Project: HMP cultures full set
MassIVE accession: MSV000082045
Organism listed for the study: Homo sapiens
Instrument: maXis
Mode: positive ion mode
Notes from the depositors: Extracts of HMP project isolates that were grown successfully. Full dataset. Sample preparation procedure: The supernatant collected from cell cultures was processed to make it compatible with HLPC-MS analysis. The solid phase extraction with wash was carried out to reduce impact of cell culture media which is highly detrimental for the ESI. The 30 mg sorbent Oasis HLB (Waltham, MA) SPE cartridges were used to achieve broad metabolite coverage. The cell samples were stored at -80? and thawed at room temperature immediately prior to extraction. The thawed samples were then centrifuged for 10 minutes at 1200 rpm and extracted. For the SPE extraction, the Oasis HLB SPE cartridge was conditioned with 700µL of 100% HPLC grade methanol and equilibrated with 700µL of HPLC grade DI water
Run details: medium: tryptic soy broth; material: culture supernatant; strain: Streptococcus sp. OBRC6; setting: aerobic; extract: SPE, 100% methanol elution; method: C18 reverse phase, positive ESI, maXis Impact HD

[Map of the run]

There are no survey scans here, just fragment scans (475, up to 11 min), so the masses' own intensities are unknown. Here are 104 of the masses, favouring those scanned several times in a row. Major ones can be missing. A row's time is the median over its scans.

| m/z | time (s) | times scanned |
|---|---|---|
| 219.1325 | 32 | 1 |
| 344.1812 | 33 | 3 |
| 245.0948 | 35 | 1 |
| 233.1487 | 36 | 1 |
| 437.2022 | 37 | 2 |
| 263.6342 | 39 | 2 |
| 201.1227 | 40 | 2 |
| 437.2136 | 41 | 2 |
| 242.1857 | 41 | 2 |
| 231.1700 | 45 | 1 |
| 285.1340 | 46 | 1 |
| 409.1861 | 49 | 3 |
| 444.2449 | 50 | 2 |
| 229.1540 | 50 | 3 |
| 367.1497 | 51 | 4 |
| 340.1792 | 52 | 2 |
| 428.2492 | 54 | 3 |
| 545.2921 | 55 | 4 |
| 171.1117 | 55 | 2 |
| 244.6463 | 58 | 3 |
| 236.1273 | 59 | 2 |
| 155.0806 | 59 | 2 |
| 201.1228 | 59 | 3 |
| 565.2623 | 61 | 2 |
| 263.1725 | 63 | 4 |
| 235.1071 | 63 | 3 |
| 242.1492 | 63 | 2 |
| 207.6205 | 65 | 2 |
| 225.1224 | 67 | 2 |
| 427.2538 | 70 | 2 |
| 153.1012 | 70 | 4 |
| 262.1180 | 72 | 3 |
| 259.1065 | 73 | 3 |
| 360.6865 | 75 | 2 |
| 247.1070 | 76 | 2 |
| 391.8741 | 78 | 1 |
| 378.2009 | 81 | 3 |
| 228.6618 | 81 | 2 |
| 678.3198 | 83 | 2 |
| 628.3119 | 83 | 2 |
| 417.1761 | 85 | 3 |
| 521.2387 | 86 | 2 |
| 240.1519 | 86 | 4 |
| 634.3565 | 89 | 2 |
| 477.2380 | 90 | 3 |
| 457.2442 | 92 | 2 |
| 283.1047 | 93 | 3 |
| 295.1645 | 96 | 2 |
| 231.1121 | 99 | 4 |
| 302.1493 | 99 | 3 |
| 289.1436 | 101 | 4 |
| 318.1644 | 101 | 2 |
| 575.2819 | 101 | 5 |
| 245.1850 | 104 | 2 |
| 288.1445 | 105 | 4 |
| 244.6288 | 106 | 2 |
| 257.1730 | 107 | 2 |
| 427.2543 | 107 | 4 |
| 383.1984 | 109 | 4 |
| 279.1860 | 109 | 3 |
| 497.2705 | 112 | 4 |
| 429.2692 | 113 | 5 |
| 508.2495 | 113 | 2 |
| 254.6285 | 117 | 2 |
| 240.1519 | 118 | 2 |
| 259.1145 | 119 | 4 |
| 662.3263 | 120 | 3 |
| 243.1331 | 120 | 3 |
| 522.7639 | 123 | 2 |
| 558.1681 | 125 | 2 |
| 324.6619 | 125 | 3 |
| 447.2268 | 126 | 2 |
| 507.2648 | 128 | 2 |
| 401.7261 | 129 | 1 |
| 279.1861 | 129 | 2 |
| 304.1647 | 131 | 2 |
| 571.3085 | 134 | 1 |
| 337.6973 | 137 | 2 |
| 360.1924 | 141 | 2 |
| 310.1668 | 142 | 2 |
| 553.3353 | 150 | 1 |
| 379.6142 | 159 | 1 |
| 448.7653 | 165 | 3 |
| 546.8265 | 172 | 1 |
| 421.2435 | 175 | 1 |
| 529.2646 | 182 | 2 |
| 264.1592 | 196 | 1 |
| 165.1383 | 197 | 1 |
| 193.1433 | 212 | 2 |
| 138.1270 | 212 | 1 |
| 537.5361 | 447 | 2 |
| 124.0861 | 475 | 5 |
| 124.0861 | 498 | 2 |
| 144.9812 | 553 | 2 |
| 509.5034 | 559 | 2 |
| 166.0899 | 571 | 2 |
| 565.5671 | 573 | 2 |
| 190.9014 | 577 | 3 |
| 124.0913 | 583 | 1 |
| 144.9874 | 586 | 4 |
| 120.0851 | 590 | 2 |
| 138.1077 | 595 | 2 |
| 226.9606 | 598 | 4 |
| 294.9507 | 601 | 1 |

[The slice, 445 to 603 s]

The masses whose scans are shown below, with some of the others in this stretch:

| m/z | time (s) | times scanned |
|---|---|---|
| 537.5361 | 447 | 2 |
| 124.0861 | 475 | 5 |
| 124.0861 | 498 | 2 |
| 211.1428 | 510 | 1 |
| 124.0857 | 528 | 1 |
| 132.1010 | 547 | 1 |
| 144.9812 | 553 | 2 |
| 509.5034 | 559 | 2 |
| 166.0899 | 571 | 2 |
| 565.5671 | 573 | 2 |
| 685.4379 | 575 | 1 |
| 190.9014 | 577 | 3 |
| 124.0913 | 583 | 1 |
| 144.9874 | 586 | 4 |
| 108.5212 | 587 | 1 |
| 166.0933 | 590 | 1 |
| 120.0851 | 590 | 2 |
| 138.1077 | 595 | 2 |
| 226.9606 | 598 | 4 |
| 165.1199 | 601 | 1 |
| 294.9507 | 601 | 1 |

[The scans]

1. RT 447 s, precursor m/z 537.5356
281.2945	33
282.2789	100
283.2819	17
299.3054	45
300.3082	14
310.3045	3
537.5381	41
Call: [M+H]+ of C34H68N2O2; a weak lead is N-[2-(hexadecanoylamino)ethyl]hexadecanamide, CCCCCCCCCCCCCCCC(=O)NCCNC(=O)CCCCCCCCCCCCCCC or something close to it. (p = 0.63). Likely class: Fatty Acyls. A better scan would help confirm this.
Peaks:
- 537.5381 precursor
- 299.3054 C18H39N2O+
- 282.2789 C18H36NO+
- 281.2945 C18H37N2+

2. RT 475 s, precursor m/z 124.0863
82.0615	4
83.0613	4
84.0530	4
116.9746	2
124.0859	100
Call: Ion formula probably C6H10N3+.

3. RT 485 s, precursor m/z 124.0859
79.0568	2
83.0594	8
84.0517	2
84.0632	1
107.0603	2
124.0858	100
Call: The ion is C6H10N3+. (p = 0.95).
Peaks:
- 124.0858 precursor
- 107.0603 C6H7N2+ (loss of NH3)
- 83.0594 C4H7N2+ (loss of C2H3N)

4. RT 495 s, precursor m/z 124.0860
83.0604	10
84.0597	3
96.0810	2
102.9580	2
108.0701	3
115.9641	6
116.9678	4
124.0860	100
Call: The ion is C6H10N3+. A better scan would help confirm this.

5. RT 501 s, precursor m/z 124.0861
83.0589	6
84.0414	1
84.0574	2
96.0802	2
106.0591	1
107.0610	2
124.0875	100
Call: The ion is C6H10N3+. (p = 0.99).
Peaks:
- 124.0875 precursor
- 107.0610 C6H7N2+ (loss of NH3)
- 83.0589 C4H7N2+ (loss of C2H3N)

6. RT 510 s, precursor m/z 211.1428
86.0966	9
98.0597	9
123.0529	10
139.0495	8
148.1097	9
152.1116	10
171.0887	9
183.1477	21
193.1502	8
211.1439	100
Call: The ion is C11H19N2O2+. A better scan would help confirm this. (p = 0.96).
Candidates for C11H18N2O2 [M+H]+, with the chance of each:
- Cyclo(proline-leucine), CC(C)CC1NC(=O)C2CCCN2C1=O: 6%
- 3-butan-2-yl-6-cyclopropylpiperazine-2,5-dione, CCC(C)C1NC(=O)C(C2CC2)NC1=O: 5%
- CCCCC1NC(=O)C2CCCN2C1=O: 3%
- none of these: 86%
Peaks:
- 211.1439 precursor
- 183.1477 C10H19N2O+ (loss of CO)
- 139.0495 C6H7N2O2+ (loss of C5H12)
- 98.0597 C5H8NO+
- 86.0966 C5H12N+

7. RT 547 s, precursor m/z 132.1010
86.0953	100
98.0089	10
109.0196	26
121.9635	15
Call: Ion C6H14NO2+, likely [M+H]+ of C6H13NO2; structure open. (p = 0.84).
Peaks:
- 86.0953 C5H12N+ (loss of CH2O2)

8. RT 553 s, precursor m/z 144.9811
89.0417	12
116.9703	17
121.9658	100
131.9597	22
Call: Ion formula probably C2H7ClO3P+. A better scan would help confirm this. Much of the strong signal is not assigned to this ion.

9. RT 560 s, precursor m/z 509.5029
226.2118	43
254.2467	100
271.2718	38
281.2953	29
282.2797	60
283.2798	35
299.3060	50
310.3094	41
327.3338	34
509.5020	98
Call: Ion C32H65N2O2+, likely [M+H]+ of C32H64N2O2; structure open. (p = 0.90). Likely class: Fatty Acyls.
Candidates for C32H64N2O2 [M+H]+, with the chance of each:
- N-[2-(tetradecanoylamino)ethyl]hexadecanamide, CCCCCCCCCCCCCCCC(=O)NCCNC(=O)CCCCCCCCCCCCC: 50%
- none of these: 50%
Peaks:
- 509.5020 precursor
- 327.3338 C20H43N2O+
- 310.3094 C20H40NO+
- 299.3060 C18H39N2O+
- 282.2797 C18H36NO+
- 281.2953 C18H37N2+
- 271.2718 C16H35N2O+
- 254.2467 C16H32NO+

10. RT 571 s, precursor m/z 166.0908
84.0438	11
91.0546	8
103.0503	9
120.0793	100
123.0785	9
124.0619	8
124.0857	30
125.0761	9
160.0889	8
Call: Unassigned.

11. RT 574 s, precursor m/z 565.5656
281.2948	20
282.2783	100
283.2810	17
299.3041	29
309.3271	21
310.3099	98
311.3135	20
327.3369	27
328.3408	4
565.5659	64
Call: [M+H]+ of C36H72N2O2; probably N-[2-(hexadecanoylamino)ethyl]octadecanamide, CCCCCCCCCCCCCCCCCC(=O)NCCNC(=O)CCCCCCCCCCCCCCC or a near isomer. (p = 0.73). Likely class: Fatty Acyls.
Peaks:
- 565.5659 precursor
- 327.3369 C20H43N2O+
- 310.3099 C20H40NO+
- 309.3271 C20H41N2+
- 299.3041 C18H39N2O+
- 282.2783 C18H36NO+
- 281.2948 C18H37N2+

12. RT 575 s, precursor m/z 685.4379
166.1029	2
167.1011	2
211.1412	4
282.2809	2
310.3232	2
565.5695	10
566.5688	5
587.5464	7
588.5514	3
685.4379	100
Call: Ion formula probably C42H63NaO4P+. A better scan would help confirm this.

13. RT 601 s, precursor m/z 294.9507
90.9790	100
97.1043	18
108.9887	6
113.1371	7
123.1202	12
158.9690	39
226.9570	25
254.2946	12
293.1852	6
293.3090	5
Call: Likely inorganic or metal-containing ion. (p = 0.80)

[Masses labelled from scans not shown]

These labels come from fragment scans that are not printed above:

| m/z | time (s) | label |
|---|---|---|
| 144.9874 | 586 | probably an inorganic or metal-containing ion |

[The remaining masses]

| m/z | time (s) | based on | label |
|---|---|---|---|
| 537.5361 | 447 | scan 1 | tentatively N-[2-(hexadecanoylamino)ethyl]hexadecanamide or an isomer, C34H68N2O2 [M+H]+, usually a lab contaminant |
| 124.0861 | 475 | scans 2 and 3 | tentatively C6H10N3+ |
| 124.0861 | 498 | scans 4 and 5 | probably C6H10N3+ |
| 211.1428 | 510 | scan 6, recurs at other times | probably C11H19N2O2+ (perhaps background, or a peak's tail) |
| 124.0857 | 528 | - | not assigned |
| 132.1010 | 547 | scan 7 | probably C6H13NO2 [M+H]+ |
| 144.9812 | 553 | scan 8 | tentatively C2H7ClO3P+ (the spectrum may be mixed) |
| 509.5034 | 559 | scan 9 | probably C32H64N2O2 [M+H]+ |
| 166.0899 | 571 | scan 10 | not assigned |
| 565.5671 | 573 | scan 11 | likely N-[2-(hexadecanoylamino)ethyl]octadecanamide or an isomer, C36H72N2O2 [M+H]+, usually a lab contaminant |
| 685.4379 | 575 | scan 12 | tentatively C42H63NaO4P+ |
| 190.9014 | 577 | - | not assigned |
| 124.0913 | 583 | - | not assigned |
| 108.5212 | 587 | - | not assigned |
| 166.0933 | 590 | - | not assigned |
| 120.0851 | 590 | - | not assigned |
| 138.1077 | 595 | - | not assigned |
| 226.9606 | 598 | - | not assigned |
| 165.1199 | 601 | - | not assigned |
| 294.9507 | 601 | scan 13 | probably an inorganic or metal-containing ion |